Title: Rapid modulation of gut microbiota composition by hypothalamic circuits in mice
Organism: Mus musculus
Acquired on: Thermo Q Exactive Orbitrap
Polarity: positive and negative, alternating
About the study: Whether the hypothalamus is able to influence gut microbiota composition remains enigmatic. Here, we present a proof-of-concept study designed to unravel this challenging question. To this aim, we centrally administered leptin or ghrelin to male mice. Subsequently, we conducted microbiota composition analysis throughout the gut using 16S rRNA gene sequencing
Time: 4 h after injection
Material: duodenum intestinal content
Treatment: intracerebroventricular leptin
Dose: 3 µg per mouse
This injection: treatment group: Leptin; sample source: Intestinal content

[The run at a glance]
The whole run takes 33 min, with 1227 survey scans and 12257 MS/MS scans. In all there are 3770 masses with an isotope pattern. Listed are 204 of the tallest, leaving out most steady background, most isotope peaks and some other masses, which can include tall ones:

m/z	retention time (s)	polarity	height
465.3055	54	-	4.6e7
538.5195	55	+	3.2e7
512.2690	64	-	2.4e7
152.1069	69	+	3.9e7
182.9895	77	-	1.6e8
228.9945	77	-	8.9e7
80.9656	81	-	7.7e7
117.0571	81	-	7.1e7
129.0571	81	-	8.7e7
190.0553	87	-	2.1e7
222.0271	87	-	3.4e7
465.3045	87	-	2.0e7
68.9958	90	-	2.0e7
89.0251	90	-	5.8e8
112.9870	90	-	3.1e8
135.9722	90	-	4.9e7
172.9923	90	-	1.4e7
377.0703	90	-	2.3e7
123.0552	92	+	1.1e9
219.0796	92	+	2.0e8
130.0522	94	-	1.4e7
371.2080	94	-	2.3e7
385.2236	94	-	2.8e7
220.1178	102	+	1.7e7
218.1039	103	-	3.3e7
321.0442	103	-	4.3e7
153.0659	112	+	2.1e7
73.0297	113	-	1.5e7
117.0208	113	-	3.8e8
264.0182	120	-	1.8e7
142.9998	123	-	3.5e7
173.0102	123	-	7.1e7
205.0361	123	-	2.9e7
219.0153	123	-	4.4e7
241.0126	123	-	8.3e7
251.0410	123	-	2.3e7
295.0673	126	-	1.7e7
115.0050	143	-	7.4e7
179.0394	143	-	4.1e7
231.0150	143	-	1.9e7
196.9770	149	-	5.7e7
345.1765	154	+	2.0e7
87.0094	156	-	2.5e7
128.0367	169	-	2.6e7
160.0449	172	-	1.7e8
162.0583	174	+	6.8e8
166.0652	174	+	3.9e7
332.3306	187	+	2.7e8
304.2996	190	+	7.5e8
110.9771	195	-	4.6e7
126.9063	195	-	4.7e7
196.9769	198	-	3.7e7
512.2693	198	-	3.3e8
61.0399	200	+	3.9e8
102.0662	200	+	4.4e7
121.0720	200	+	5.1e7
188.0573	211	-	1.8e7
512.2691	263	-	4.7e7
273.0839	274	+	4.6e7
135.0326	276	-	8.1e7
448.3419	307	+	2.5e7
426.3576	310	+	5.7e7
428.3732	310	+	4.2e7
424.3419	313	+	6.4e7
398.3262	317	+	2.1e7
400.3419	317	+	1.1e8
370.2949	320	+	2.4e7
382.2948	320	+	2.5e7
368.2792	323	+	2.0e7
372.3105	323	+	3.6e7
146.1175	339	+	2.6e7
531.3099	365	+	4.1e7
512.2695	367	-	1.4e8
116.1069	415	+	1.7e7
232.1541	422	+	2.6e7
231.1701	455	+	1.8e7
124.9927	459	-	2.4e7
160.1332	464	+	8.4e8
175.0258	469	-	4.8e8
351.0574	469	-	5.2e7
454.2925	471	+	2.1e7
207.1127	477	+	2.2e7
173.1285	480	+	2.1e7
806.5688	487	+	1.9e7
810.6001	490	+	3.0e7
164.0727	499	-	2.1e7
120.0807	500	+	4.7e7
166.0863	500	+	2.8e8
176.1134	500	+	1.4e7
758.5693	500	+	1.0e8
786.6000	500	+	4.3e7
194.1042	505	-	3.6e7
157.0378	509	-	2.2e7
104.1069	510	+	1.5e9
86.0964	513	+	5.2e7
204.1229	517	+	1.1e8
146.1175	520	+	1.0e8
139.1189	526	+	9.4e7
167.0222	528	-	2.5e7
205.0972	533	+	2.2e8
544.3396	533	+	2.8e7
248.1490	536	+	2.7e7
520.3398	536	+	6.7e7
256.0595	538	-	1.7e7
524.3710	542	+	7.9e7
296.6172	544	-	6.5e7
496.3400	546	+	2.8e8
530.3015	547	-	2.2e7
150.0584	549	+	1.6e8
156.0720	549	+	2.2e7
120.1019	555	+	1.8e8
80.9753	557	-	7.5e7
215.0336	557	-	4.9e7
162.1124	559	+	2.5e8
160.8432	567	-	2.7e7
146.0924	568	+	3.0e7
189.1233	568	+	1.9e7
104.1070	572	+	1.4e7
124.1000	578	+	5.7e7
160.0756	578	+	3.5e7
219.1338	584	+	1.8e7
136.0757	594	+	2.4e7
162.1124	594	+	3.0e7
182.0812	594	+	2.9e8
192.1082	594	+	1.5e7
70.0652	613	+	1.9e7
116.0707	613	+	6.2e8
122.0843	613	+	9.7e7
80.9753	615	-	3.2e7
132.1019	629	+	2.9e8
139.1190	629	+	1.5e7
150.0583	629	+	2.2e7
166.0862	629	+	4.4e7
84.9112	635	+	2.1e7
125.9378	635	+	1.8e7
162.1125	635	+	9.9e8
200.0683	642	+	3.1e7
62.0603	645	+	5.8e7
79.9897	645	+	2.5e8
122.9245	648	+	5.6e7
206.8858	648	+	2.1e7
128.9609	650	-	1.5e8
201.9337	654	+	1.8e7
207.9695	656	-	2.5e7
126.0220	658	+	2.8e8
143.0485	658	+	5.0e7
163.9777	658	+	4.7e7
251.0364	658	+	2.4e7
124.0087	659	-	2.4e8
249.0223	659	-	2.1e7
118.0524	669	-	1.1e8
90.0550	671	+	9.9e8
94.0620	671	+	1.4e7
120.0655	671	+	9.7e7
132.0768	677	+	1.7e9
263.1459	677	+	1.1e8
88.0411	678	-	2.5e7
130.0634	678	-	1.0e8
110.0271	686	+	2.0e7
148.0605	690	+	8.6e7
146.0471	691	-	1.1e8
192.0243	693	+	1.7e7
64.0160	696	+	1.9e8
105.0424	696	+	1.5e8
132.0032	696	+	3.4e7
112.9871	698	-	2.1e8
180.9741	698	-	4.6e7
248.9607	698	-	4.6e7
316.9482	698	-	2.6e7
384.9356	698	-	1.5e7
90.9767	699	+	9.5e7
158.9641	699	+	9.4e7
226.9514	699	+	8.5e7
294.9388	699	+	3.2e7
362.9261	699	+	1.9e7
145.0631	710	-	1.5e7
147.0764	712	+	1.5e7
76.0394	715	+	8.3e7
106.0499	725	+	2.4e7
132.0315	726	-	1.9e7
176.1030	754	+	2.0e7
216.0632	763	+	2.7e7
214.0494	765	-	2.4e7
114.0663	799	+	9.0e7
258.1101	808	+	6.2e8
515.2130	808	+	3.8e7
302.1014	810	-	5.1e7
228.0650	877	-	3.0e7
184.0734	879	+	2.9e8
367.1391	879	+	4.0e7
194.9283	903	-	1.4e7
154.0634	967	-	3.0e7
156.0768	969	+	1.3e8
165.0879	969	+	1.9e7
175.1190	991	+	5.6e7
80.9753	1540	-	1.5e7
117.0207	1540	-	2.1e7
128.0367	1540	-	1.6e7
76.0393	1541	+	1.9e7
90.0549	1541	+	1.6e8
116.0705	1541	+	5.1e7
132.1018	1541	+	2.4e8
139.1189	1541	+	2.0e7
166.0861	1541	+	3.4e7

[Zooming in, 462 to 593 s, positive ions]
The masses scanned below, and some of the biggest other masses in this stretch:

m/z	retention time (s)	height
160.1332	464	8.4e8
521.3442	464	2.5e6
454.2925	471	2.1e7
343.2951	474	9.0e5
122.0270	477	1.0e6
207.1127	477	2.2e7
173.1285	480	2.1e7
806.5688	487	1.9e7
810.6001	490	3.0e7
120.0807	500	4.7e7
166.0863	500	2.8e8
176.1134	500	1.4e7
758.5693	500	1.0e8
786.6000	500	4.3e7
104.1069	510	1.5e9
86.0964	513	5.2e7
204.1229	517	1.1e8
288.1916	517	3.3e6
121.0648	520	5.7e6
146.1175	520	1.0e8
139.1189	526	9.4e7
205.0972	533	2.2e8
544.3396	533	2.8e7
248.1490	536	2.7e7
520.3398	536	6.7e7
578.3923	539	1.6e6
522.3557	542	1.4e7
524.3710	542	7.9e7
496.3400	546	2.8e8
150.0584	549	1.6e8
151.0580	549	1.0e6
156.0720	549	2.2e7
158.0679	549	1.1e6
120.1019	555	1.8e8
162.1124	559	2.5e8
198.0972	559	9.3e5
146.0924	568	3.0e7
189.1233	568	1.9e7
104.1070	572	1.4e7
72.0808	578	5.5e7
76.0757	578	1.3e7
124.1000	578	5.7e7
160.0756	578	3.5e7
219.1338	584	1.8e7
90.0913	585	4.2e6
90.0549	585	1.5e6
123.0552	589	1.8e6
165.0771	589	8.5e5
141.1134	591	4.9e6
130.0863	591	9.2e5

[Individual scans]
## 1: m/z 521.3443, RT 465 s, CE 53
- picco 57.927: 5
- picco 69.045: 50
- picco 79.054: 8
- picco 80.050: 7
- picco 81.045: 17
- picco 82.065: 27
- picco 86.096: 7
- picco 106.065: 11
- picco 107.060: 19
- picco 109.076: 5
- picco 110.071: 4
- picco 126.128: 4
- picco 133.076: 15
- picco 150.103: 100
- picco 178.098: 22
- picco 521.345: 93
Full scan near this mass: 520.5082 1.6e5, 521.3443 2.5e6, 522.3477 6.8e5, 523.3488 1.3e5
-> Small ions: 150.103 C8H12N3+, 133.076 C8H9N2+, 109.076 C6H9N2+, 107.060 C6H7N2+, 106.065 C7H8N+, 86.096 C5H12N+, 82.065 C5H8N+, 81.045 C4H5N2+, 80.050 C5H6N+, 79.054 C6H7+, 69.045 C3H5N2+. Tentative formulas, best first: C26H45N6O5+ 0.40. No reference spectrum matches.

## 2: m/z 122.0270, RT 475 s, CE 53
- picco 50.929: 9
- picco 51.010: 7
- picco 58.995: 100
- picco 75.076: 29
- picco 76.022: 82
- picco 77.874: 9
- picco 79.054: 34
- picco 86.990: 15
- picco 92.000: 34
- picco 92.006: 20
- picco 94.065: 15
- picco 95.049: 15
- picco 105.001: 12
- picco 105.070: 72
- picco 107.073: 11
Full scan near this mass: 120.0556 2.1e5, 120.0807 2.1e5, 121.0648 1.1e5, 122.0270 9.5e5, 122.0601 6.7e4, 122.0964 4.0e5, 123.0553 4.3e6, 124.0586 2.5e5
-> Cysteine, NC(CS)C(=O)O; C3H7NO2S, [M+H]+. No standard was run.

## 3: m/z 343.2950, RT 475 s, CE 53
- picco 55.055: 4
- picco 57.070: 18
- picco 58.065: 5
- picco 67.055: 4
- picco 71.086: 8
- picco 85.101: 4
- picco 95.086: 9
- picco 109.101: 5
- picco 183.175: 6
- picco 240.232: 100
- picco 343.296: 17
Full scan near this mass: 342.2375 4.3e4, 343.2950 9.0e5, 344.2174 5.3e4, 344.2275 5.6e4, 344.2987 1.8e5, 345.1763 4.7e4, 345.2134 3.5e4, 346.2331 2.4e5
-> [M+H]+ of Lauramidopropyl betaine (C19H38N2O3); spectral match. CCCCCCCCCCCC(=O)NCCC[N+](C)(C)CC(=O)[O-] Branching and double-bond position are not determined by this spectrum.
Annotated peaks:
- 57.070 C4H9+
- 58.065 C3H8N+
- 67.055 C5H7+
- 71.086 C5H11+
- 85.101 C6H13+
- 95.086 C7H11+
- 109.101 C8H13+
- 183.175 C12H23O+
- 240.232 C15H30NO+
- 343.296 precursor

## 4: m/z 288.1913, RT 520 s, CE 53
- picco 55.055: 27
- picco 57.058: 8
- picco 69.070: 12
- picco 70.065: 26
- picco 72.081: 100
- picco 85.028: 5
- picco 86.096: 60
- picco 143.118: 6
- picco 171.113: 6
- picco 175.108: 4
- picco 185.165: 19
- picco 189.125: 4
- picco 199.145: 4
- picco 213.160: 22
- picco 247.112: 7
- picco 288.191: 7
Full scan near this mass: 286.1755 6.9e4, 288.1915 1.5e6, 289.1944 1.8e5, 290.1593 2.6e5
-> [M+H]+ of C13H25N3O4; a weak lead is Ile-Val-Gly, CCC(C)C(N)C(=O)NC(C(=O)NCC(=O)O)C(C)C or something close to it. Confidence 0.51. Class: Polypeptides.
Ranked candidates for C13H25N3O4 [M+H]+:
- Ile-Val-Gly, CCC(C)C(N)C(=O)NC(C(=O)NCC(=O)O)C(C)C (0.43)
- Val-Ile-Gly, CCC(C)C(NC(=O)C(N)C(C)C)C(=O)NCC(=O)O (0.04)
- something else (0.53)
Annotated peaks:
- 55.055 C4H7+
- 69.070 C5H9+
- 70.065 C4H8N+
- 72.081 C4H10N+
- 85.028 C4H5O2+
- 86.096 C5H12N+
- 143.118 C7H15N2O+
- 171.113 C8H15N2O2+
- 175.108 C7H15N2O3+
- 185.165 C10H21N2O+
- 189.125 C8H17N2O3+
- 199.145 C10H19N2O2+
- 213.160 C11H21N2O2+
- 288.191 precursor

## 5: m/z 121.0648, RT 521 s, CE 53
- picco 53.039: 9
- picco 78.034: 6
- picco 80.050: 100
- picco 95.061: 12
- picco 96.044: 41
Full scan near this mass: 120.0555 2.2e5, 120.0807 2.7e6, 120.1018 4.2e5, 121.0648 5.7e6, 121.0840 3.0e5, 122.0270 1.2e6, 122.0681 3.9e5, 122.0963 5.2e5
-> The ion is C8H9O+. This scan alone may not settle the call. Much of the strong signal is not assigned to this ion.

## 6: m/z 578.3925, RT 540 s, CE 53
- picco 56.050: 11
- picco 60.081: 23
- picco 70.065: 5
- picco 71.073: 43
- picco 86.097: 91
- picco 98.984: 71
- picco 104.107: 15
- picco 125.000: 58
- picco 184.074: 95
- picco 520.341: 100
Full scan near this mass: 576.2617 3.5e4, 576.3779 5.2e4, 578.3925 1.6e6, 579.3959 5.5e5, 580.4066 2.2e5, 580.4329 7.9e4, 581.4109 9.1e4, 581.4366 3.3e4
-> Small ions: 104.107 C5H14NO+, 86.097 C5H12N+, 70.065 C4H8N+, 60.081 C3H10N+, 56.050 C3H6N+. Tentative formulas, best first: C28H57N3O7P+ 0.12. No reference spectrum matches.

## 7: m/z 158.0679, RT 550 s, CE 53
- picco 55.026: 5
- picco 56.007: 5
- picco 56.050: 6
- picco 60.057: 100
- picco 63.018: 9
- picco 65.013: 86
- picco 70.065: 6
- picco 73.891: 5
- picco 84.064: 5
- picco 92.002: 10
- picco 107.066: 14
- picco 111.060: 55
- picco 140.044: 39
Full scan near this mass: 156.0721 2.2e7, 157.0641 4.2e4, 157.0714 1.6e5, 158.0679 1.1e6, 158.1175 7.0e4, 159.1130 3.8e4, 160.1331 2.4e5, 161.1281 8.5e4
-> Small ions: 56.050 C3H6N+. No formula scored well. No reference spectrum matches.

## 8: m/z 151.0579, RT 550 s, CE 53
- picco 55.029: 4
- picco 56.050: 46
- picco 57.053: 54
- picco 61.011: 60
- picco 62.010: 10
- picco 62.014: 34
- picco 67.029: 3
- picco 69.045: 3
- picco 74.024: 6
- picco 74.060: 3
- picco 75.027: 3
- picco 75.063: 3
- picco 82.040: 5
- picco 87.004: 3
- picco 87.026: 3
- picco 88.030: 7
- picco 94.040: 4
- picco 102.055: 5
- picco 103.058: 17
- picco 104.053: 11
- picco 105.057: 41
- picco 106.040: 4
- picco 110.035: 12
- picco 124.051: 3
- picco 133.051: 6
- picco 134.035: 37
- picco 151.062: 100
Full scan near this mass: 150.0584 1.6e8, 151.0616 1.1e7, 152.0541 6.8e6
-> Small ions: 82.040 C3H4N3+, 74.024 C2H4NO2+, 56.050 C3H6N+, 55.029 C2H3N2+. No formula scored well. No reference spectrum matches. The spectrum may be mixed.

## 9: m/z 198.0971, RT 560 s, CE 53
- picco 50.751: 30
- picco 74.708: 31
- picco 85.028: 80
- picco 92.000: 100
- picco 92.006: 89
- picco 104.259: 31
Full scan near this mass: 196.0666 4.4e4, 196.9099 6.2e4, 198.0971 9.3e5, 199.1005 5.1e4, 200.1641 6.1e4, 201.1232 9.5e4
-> Tentative composition C6H16NO6+. Much of the strong signal is not assigned to this ion.

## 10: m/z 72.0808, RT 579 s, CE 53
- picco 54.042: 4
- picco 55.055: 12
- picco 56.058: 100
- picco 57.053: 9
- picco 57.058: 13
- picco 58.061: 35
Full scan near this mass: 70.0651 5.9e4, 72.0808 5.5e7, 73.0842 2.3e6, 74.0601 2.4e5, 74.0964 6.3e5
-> Tentative composition C4H10N+. This scan alone may not settle the call. Much of the strong signal is not assigned to this ion.

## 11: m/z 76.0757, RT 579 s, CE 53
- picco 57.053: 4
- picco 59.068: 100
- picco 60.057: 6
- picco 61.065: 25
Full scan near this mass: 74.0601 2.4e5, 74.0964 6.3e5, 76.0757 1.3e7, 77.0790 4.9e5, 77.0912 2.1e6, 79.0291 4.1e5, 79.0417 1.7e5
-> Tentative composition C3H10NO+. Much of the strong signal is not assigned to this ion.

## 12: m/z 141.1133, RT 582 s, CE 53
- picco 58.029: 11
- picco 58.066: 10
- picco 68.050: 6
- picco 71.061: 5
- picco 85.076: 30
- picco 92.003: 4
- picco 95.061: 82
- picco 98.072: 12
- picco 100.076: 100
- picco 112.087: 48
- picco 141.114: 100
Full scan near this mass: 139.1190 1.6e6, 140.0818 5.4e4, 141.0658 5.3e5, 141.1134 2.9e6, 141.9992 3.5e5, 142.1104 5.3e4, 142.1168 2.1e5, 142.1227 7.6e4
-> The ion is C6H13N4+. Confidence 0.99.
Annotated peaks:
- 58.066 C3H8N+
- 68.050 C4H6N+
- 71.061 C3H7N2+
- 85.076 C4H9N2+
- 95.061 C5H7N2+
- 98.072 C4H8N3+
- 112.087 C5H10N3+
- 141.114 precursor

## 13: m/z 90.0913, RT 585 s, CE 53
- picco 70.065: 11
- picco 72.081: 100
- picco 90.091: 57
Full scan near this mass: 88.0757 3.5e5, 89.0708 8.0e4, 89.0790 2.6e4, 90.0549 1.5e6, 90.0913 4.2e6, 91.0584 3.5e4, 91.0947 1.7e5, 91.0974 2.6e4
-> Likely Dimethylethanolamine, CN(C)CCO (C4H11NO, [M+H]+). Confidence 0.77. Class: Organonitrogen compounds.
Ranked candidates for C4H11NO [M+H]+:
- Dimethylethanolamine, CN(C)CCO (0.77)
- something else (0.23)
Annotated peaks:
- 72.081 C4H10N+
- 90.091 precursor

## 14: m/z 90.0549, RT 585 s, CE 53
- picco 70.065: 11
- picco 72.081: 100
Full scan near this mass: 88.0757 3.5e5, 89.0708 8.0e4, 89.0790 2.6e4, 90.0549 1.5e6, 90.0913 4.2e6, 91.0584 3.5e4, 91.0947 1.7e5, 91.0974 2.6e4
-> The ion is C3H8NO2+. Much of the strong signal is not assigned to this ion. The spectrum may be mixed.

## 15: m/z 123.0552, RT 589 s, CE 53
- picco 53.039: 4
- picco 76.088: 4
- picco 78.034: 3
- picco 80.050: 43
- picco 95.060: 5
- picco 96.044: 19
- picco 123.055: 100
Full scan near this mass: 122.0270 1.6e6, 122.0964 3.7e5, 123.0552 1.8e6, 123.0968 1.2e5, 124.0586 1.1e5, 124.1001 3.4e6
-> Likely Nicotinamide, NC(=O)c1cccnc1 (C6H6N2O, [M+H]+). Confidence 0.88. Class: Pyridines and derivatives.
Ranked candidates for C6H6N2O [M+H]+:
- Nicotinamide, NC(=O)c1cccnc1 (0.88)
- Isonicotinamide, NC(=O)c1ccncc1 (0.04)
- something else (0.08)
Annotated peaks:
- 53.039 C4H5+
- 78.034 C5H4N+
- 80.050 C5H6N+
- 95.060 C5H7N2+
- 96.044 C5H6NO+
- 123.055 precursor

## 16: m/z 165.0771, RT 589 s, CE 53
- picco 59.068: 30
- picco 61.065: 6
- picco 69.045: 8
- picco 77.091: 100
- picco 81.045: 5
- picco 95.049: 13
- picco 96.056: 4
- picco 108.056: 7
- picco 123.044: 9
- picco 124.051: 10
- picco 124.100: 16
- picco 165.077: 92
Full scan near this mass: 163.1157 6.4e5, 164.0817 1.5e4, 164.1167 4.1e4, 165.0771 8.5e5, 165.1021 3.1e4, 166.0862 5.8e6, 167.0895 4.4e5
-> C7H9N4O+; most likely C7H8N4O as [M+H]+. No structure assigned. Much of the strong signal is not assigned to this ion.

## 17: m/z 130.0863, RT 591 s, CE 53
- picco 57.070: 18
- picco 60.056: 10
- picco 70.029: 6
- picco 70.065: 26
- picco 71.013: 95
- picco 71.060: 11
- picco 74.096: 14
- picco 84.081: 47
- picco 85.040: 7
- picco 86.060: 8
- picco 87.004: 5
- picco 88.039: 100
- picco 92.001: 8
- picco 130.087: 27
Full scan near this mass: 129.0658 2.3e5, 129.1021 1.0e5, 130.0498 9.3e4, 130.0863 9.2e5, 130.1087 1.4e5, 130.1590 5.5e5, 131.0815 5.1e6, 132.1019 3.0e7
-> C6H12NO2+; most likely C6H11NO2 as [M+H]+. No structure assigned. Confidence 0.86. The spectrum may be mixed.
Ranked candidates for C6H11NO2 [M+H]+:
- 2-imino-4-methylpentanoic acid, CC(C)CC(=N)C(=O)O (0.04)
- 3-oxo-N-propan-2-ylpropanamide, CC(C)NC(=O)CC=O (0.04)
- 3-(propylamino)prop-2-enoic acid, CCCNC=CC(=O)O (0.04)
- something else (0.88)
Annotated peaks:
- 57.070 C4H9+
- 70.029 C3H4NO+
- 70.065 C4H8N+
- 71.013 C3H3O2+
- 74.096 C4H12N+
- 84.081 C5H10N+
- 86.060 C4H8NO+
- 88.039 C3H6NO2+
- 130.087 precursor

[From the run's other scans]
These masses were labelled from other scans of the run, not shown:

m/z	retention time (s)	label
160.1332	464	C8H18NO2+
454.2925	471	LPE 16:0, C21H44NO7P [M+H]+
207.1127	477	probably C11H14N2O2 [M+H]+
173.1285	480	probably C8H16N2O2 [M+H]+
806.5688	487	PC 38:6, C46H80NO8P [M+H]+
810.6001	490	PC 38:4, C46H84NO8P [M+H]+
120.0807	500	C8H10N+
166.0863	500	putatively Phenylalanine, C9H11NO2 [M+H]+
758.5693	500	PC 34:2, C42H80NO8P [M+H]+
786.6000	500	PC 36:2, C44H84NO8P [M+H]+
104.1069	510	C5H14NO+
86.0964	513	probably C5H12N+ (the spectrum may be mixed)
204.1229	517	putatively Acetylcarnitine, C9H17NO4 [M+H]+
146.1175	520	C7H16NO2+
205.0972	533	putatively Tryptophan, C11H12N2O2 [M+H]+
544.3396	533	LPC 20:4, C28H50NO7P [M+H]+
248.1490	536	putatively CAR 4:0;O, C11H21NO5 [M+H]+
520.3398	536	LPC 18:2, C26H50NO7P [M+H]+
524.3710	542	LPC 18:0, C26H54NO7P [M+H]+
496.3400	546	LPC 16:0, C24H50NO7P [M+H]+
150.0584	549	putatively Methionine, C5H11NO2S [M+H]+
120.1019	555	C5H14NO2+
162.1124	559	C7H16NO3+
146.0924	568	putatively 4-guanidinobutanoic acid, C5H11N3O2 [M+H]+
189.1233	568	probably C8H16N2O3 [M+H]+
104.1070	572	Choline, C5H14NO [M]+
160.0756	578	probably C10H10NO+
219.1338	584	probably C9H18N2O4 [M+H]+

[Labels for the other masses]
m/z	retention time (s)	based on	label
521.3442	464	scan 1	no label
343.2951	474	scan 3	putatively Lauramidopropyl betaine or an isomer, C19H38N2O3 [M+H]+, usually a lab contaminant
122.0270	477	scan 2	likely Cysteine, C3H7NO2S [M+H]+
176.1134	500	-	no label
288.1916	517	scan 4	tentatively Ile-Val-Gly or an isomer, C13H25N3O4 [M+H]+
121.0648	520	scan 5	probably C8H9O+ (the spectrum may be mixed)
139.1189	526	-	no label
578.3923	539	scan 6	no label
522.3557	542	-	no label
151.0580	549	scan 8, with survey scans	probably an isotope peak of 150.0584
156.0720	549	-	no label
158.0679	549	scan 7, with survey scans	probably an isotope peak of 156.0720
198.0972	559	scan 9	tentatively C6H16NO6+ (the spectrum may be mixed)
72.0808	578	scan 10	tentatively C4H10N+ (the spectrum may be mixed)
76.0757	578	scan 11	tentatively C3H10NO+ (the spectrum may be mixed)
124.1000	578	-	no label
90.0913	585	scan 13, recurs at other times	likely Dimethylethanolamine, C4H11NO [M+H]+ (perhaps background, or a peak's tail)
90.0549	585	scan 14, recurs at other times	probably C3H8NO2+ (the spectrum may be mixed) (perhaps background, or a peak's tail)
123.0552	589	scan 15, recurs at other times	likely Nicotinamide, C6H6N2O [M+H]+ (perhaps background, or a peak's tail)
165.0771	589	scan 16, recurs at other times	probably C7H8N4O [M+H]+ (the spectrum may be mixed) (perhaps background, or a peak's tail)
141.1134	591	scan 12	C6H13N4+
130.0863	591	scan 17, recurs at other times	probably C6H11NO2 [M+H]+ (the spectrum may be mixed) (perhaps background, or a peak's tail)